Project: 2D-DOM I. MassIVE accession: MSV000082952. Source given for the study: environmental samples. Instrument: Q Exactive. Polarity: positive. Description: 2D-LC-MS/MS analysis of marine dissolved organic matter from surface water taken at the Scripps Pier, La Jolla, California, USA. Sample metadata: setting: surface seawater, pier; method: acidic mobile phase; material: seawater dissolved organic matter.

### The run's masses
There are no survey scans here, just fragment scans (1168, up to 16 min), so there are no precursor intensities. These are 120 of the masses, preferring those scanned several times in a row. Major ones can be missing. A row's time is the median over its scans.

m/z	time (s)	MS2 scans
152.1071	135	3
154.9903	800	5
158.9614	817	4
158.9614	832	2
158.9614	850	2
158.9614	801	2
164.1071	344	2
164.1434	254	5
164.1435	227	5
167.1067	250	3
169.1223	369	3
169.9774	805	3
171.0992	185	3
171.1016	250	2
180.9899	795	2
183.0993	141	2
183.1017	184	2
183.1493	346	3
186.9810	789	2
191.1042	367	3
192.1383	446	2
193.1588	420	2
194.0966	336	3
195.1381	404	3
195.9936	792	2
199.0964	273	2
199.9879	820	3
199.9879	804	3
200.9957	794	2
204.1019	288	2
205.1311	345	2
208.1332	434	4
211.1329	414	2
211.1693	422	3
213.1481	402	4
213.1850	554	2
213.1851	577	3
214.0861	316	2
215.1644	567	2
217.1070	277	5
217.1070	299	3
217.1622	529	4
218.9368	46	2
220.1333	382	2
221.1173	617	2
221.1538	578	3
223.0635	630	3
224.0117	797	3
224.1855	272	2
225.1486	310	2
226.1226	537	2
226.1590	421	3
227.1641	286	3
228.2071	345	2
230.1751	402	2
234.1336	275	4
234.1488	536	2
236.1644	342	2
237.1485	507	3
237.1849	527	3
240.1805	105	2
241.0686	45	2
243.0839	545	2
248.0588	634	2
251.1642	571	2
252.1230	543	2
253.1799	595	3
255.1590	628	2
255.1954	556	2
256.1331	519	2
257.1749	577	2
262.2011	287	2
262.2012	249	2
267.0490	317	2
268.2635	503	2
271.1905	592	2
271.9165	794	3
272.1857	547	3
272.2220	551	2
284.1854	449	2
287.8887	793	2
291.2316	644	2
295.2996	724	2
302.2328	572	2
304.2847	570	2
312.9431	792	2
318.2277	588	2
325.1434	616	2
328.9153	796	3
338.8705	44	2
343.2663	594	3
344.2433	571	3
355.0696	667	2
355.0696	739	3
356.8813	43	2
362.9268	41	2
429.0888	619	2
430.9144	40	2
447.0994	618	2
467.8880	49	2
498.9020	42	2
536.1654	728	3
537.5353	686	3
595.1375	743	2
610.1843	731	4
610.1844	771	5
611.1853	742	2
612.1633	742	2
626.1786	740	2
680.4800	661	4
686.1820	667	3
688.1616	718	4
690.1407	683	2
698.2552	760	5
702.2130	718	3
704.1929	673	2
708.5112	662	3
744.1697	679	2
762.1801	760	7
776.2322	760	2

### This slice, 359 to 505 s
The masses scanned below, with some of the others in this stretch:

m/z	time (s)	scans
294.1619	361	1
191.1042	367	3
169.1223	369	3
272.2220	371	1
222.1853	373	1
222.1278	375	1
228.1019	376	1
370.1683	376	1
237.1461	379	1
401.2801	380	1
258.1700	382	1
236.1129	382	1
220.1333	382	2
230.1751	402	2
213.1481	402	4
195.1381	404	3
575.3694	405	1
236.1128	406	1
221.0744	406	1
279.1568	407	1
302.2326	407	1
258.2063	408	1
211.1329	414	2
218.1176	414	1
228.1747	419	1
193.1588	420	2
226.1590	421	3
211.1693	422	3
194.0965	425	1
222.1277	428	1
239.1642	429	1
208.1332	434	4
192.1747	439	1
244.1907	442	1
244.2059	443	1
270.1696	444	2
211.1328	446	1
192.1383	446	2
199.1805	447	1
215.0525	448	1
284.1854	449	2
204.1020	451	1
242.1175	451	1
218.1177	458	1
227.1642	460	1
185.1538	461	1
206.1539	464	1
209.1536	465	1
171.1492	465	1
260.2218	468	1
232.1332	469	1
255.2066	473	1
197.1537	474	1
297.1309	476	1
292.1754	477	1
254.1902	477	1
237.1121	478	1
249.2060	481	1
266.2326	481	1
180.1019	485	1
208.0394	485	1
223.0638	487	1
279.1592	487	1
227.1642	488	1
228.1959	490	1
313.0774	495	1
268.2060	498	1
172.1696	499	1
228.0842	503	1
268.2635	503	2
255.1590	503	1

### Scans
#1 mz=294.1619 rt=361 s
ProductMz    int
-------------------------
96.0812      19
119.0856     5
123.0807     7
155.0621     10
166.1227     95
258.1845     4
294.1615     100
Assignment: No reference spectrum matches. Tentative formulas, best first: C17H25ClNO+ 0.51; C16H25NO2P+ 0.12. If right, neutral C17H24ClNO, [M+H]+. If C17H25ClNO+: assigned product ions: 166.1227 C10H16NO+, 155.0621 C9H12Cl+, 123.0807 C8H11O+, 119.0856 C9H11+, 96.0812 C6H10N+.

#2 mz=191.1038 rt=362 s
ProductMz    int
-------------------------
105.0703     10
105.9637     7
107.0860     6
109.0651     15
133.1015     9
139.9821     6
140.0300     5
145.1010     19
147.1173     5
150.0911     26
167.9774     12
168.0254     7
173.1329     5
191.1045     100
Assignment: Best ion formula, uncertain: C10H16NaO2+. A better scan would help confirm this.

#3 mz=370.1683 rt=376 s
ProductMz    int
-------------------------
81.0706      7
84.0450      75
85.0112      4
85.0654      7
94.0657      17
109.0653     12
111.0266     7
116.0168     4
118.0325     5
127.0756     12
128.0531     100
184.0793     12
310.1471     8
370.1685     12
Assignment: Ion C18H28NO5S+, likely [M+H]+ of C18H27NO5S; structure open.
Fragment ions:
  81.0706: C6H9+
  84.0450: C4H6NO+
  85.0112: C4H5S+
  85.0654: C5H9O+
  94.0657: C6H8N+
  109.0653: C7H9O+
  111.0266: C6H7S+
  116.0168: C4H6NOS+
  118.0325: C4H8NOS+
  127.0756: C7H11O2+
  128.0531: C6H10NS+
  184.0793: C9H14NOS+
  310.1471: C16H24NO3S+
  370.1685: precursor

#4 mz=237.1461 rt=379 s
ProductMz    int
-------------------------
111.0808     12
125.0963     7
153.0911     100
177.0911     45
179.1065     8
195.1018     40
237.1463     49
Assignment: Best ion formula, uncertain: C12H22NaO3+. This ion alone may not settle the call.
Fragment ions:
  111.0808: C7H11O+
  125.0963: C8H13O+
  153.0911: C9H13O2+
  237.1463: precursor

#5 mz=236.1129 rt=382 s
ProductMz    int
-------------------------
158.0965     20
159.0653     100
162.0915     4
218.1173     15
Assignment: Likely triacetin, CC(=O)OCC(COC(C)=O)OC(C)=O (C9H14O6, [M+NH4]+).
Fragment ions:
  159.0653: C7H11O4+
Ranked candidates for C9H14O6 [M+NH4]+:
  triacetin, CC(=O)OCC(COC(C)=O)OC(C)=O: 0.79
  1,1-diacetyloxypropan-2-yl acetate, CC(=O)OC(C)C(OC(C)=O)OC(C)=O: 0.04
  none of these: 0.17

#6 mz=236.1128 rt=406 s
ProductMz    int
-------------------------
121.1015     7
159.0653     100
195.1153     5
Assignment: Likely triacetin, CC(=O)OCC(COC(C)=O)OC(C)=O or a close isomer (C9H14O6, [M+NH4]+).
Fragment ions:
  159.0653: C7H11O4+
Ranked candidates for C9H14O6 [M+NH4]+:
  triacetin, CC(=O)OCC(COC(C)=O)OC(C)=O: 0.44
  none of these: 0.56

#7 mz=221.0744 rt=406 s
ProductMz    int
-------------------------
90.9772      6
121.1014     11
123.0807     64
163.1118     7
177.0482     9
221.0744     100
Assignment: Tentatively 2-(4-Morpholinyl)benzothiazole, c1ccc2sc(N3CCOCC3)nc2c1 (C11H12N2OS, [M+H]+). This spectrum alone may not be enough to confirm it.
Fragment ions:
  121.1014: C9H13+
  123.0807: C8H11O+
  177.0482: C9H9N2S+
  221.0744: precursor
Ranked candidates for C11H12N2OS [M+H]+:
  2-(4-Morpholinyl)benzothiazole, c1ccc2sc(N3CCOCC3)nc2c1: 0.55
  none of these: 0.45

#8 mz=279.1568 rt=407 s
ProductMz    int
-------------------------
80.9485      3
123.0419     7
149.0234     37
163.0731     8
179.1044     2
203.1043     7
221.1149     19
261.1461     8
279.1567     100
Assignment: Ion C14H24NaO4+, likely [M+Na]+ of C14H24O4; structure open.
Fragment ions:
  123.0419: C5H8NaO2+
  163.0731: C8H12NaO2+
  179.1044: C9H16NaO2+
  203.1043: C11H16NaO2+
  221.1149: C11H18NaO3+
  261.1461: C14H22NaO3+
  279.1567: precursor

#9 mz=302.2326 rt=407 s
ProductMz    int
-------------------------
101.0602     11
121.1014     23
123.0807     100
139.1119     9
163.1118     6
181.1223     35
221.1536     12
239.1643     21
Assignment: Ion C16H32NO4+, likely [M+NH4]+ of C16H28O4; structure open.
Fragment ions:
  101.0602: C5H9O2+
  121.1014: C9H13+
  123.0807: C8H11O+
  139.1119: C9H15O+
  163.1118: C11H15O+
  221.1536: C14H21O2+
  239.1643: C14H23O3+

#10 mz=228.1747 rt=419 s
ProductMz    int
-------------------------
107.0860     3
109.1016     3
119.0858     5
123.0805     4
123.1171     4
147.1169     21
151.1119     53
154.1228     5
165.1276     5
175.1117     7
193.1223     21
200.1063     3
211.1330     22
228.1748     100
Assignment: Best ion formula, uncertain: C16H22N+. This spectrum alone may not be enough to confirm it.

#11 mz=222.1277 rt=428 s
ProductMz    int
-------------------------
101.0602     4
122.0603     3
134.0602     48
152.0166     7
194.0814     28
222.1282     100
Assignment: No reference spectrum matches. No formula scored well. Fragments with one fitting formula: 101.0602 C5H9O2+.

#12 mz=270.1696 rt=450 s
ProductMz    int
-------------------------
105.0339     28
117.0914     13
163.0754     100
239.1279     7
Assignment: Ion C14H24NO4+, likely [M+NH4]+ of C14H20O4; structure open. Some main peaks are unassigned, so the spectrum may be mixed.

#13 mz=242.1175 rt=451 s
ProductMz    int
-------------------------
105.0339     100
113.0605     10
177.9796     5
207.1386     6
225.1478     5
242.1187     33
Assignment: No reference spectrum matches. Tentative formulas, best first: C15H16NO2+ 0.91. If C15H16NO2+: fragments: 113.0605 C6H9O2+, 105.0339 C7H5O+.

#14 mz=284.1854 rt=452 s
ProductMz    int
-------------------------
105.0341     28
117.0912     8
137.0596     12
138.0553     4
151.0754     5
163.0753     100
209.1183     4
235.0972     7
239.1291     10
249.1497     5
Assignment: Best ion formula, uncertain: C15H26NO4+. Some main peaks are unassigned, so the spectrum may be mixed.

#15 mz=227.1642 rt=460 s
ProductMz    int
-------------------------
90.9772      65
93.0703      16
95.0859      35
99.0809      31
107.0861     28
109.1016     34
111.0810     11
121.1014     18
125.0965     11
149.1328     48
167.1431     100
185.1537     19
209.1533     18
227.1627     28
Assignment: Ion C13H23O3+, likely [M+H]+ of C13H22O3; structure open.
Fragment ions:
  93.0703: C7H9+
  95.0859: C7H11+
  99.0809: C6H11O+
  107.0861: C8H11+
  109.1016: C8H13+
  111.0810: C7H11O+
  121.1014: C9H13+
  125.0965: C8H13O+
  149.1328: C11H17+
  167.1431: C11H19O+
  185.1537: C11H21O2+
  209.1533: C13H21O2+
  227.1627: precursor

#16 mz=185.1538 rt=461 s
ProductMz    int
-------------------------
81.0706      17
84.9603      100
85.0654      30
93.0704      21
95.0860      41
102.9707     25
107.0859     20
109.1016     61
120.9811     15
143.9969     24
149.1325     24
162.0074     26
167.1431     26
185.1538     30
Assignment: Ion C11H21O2+, likely [M+H]+ of C11H20O2; structure open.
Fragment ions:
  81.0706: C6H9+
  85.0654: C5H9O+
  93.0704: C7H9+
  95.0860: C7H11+
  107.0859: C8H11+
  109.1016: C8H13+
  149.1325: C11H17+
  167.1431: C11H19O+
  185.1538: precursor

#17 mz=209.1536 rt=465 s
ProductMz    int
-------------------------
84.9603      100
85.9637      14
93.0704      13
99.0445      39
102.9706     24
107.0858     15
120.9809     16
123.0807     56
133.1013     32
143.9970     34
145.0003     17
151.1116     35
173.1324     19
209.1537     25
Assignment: Composition C13H21O2+; not identified further. A better scan would help confirm this.
Fragment ions:
  93.0704: C7H9+
  99.0445: C5H7O2+
  107.0858: C8H11+
  123.0807: C8H11O+
  133.1013: C10H13+
  151.1116: C10H15O+
  173.1324: C13H17+
  209.1537: precursor
Ranked candidates for C13H20O2 [M+H]+:
  CC(=O)C=CC12OC1(C)CCCC2(C)C: 0.10
  3,3,5-trimethyl-4-[(E)-3-oxobut-1-enyl]cyclohexan-1-one, CC(=O)C=CC1C(C)CC(=O)CC1(C)C: 0.03
  none of these: 0.87

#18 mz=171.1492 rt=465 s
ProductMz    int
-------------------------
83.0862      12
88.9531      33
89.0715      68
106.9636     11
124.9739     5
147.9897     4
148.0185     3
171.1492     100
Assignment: Ion C9H19N2O+, likely [M+H]+ of C9H18N2O; structure open. A better scan would help confirm this.
Fragment ions:
  83.0862: C6H11+
  89.0715: C3H9N2O+
  171.1492: precursor
Ranked candidates for C9H18N2O [M+H]+:
  2-amino-N-cyclohexylpropanamide, CC(N)C(=O)NC1CCCCC1: 0.13
  1-Cyclohexyl-3-ethylurea, CCNC(=O)NC1CCCCC1: 0.06
  none of these: 0.81

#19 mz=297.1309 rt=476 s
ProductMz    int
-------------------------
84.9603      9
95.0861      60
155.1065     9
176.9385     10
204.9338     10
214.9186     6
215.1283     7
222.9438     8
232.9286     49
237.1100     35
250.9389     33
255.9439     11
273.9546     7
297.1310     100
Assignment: Ion C13H22NaO6+, likely [M+Na]+ of C13H22O6; structure open.

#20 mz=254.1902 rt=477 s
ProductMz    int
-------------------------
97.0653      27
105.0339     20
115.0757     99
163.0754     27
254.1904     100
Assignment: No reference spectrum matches. No formula scored well.

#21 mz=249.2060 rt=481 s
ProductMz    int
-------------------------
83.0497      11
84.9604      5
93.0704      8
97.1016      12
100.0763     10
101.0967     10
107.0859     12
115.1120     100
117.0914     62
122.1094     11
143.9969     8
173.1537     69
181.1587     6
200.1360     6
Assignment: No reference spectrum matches. Tentative formulas, best first: C13H29O4+ 0.81. If right, neutral C13H28O4, [M+H]+. If C13H29O4+: assigned product ions: 181.1587 C12H21O+, 173.1537 C10H21O2+, 117.0914 C6H13O2+, 115.1120 C7H15O+, 107.0859 C8H11+, 101.0967 C6H13O+, 97.1016 C7H13+, 93.0704 C7H9+, 83.0497 C5H7O+.

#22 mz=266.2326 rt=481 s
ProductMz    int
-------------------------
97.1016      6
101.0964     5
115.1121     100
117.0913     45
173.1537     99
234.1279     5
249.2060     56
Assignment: Likely Tri(propylene glycol) butyl ether, CCCCOCC(C)OCC(C)OCC(C)O (C13H28O4, [M+NH4]+). Likely class: Organooxygen compounds.
Fragment ions:
  97.1016: C7H13+
  101.0964: C6H13O+
  115.1121: C7H15O+
  117.0913: C6H13O2+
  173.1537: C10H21O2+
  249.2060: C13H29O4+
Ranked candidates for C13H28O4 [M+NH4]+:
  Tri(propylene glycol) butyl ether, CCCCOCC(C)OCC(C)OCC(C)O: 0.71
  3-[3-(3-butoxypropoxy)propoxy]propan-1-ol, CCCCOCCCOCCCOCCCO: 0.08
  none of these: 0.21

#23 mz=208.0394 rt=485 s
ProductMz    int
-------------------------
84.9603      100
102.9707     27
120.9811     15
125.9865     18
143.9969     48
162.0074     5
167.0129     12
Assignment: Reads as calcium adduct ion (CaC7H10N3O2+).

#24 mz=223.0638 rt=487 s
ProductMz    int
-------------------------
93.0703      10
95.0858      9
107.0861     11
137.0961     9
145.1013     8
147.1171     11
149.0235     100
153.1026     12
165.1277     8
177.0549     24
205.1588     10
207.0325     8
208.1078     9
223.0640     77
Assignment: Reads as calcium adduct ion (CaC10H15O3+). A better scan would help confirm this.

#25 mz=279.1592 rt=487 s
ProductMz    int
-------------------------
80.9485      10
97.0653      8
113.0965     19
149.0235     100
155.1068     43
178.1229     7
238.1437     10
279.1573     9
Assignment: Ion C16H23O4+, likely [M+H]+ of C16H22O4; structure open. Likely class: Benzene and substituted derivatives.
Fragment ions:
  97.0653: C6H9O+
  113.0965: C7H13O+
  149.0235: C8H5O3+
  155.1068: C9H15O2+
  279.1573: precursor
Ranked candidates for C16H22O4 [M+H]+:
  Diisobutyl phthalate, CC(C)COC(=O)c1ccccc1C(=O)OCC(C)C: 0.13
  Dibutyl phthalate, CCCCOC(=O)c1ccccc1C(=O)OCCCC: 0.09
  MEHP, CCCCC(CC)COC(=O)c1ccccc1C(=O)O: 0.04
  none of these: 0.74

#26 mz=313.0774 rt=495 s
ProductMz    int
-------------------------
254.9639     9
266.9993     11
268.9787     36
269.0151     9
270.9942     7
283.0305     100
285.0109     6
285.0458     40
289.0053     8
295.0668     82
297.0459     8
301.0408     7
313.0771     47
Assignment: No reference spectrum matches. Tentative formulas, best first: C14H18ClN2O2S+ 0.24. Neutral losses: H2O to 295.0668, C2H4 to 285.0458.

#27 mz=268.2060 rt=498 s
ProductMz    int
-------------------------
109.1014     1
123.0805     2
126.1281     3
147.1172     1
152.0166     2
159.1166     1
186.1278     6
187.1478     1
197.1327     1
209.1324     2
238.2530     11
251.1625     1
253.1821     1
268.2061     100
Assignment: Best ion formula, uncertain: C19H26N+.

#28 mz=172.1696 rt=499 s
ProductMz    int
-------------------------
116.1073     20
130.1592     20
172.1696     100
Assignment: Ion C10H22NO+, likely [M+H]+ of C10H21NO; structure open. Likely class: Carboxylic acids and derivatives.
Fragment ions:
  116.1073: C6H14NO+
  130.1592: C8H20N+
  172.1696: precursor
Ranked candidates for C10H21NO [M+H]+:
  N,N-Dibutylacetamide, CCCCN(CCCC)C(C)=O: 0.39
  none of these: 0.61

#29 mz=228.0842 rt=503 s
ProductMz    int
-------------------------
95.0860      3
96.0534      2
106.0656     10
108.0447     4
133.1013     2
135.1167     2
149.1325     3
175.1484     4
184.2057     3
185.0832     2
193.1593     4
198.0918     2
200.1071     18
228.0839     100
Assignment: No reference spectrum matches. No formula scored well.

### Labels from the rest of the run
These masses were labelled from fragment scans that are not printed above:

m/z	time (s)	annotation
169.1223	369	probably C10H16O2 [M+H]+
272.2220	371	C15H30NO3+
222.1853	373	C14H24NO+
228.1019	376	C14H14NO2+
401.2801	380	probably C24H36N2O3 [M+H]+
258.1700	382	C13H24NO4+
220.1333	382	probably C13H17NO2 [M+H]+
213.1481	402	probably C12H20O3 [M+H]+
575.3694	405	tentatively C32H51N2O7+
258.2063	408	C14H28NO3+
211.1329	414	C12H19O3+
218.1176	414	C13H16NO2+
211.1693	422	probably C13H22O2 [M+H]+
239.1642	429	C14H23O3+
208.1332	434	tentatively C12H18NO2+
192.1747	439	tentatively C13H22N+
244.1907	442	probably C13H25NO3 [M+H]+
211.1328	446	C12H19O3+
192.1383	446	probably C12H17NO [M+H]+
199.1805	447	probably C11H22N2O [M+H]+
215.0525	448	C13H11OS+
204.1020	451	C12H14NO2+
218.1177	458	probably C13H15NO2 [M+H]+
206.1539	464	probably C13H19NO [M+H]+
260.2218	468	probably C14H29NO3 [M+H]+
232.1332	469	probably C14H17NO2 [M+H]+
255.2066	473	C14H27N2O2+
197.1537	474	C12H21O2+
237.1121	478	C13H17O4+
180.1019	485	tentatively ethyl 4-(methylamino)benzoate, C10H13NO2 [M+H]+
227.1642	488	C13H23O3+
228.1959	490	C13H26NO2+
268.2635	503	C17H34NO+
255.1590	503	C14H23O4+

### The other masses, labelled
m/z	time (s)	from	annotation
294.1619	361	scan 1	unlabelled
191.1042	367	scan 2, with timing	probably [M+Na]+ of the molecule that gives 169.1223 (C10H16O2)
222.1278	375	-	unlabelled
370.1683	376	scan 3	probably C18H27NO5S [M+H]+
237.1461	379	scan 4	tentatively C12H22NaO3+
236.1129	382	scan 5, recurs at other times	likely triacetin, C9H14O6 [M+NH4]+ (perhaps background, or a peak's tail)
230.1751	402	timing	probably [M+NH4]+ of the molecule that gives 213.1481 (C12H20O3)
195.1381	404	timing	probably [M+H-H2O]+ of the molecule that gives 213.1481 (C12H20O3)
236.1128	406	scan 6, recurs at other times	likely triacetin or an isomer, C9H14O6 [M+NH4]+ (perhaps background, or a peak's tail)
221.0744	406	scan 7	tentatively 2-(4-Morpholinyl)benzothiazole, C11H12N2OS [M+H]+, usually a lab contaminant
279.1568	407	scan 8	probably C14H24O4 [M+Na]+
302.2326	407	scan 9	probably C16H28O4 [M+NH4]+
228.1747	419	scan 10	tentatively C16H22N+
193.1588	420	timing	probably [M+H-H2O]+ of the molecule that gives 211.1693 (C13H22O2)
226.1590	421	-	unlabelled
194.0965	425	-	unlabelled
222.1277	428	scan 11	unlabelled
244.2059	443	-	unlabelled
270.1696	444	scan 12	probably C14H20O4 [M+NH4]+ (the spectrum may be mixed)
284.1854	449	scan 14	tentatively C15H26NO4+ (the spectrum may be mixed)
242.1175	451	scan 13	unlabelled
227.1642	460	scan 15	probably C13H22O3 [M+H]+
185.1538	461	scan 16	probably C11H20O2 [M+H]+
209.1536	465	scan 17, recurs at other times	probably C13H21O2+ (perhaps background, or a peak's tail)
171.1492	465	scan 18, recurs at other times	probably C9H18N2O [M+H]+ (perhaps background, or a peak's tail)
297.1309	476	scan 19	probably C13H22O6 [M+Na]+
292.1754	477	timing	probably [M+NH4]+ of the molecule that gives 297.1309 (C13H22O6)
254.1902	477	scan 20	unlabelled
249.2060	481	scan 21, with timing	probably [M+H]+ of the molecule that gives 266.2326 (likely Tri(propylene glycol) butyl ether), usually a lab contaminant
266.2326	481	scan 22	likely Tri(propylene glycol) butyl ether, C13H28O4 [M+NH4]+, usually a lab contaminant
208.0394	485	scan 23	probably a calcium adduct ion
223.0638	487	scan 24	probably a calcium adduct ion
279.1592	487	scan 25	probably C16H22O4 [M+H]+
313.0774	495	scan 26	unlabelled
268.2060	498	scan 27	tentatively C19H26N+
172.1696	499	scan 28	probably C10H21NO [M+H]+
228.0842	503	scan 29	unlabelled

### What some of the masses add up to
- At 369 s, 2 masses probably come from one molecule, C10H16O2: 169.1223 [M+H]+ and 191.1042 [M+Na]+.
- At 402 s, 3 masses probably come from one molecule, C12H20O3: 213.1481 [M+H]+, 230.1751 [M+NH4]+ and 195.1381 [M+H-H2O]+.
- At 422 s, 2 masses probably come from one molecule, C13H22O2: 211.1693 [M+H]+ and 193.1588 [M+H-H2O]+.
- At 476 s, 2 masses probably come from one molecule, C13H22O6: 297.1309 [M+Na]+ and 292.1754 [M+NH4]+.
- At 481 s, 2 masses probably come from one molecule, likely Tri(propylene glycol) butyl ether (C13H28O4), usually a lab contaminant: 266.2326 [M+NH4]+ and 249.2060 [M+H]+.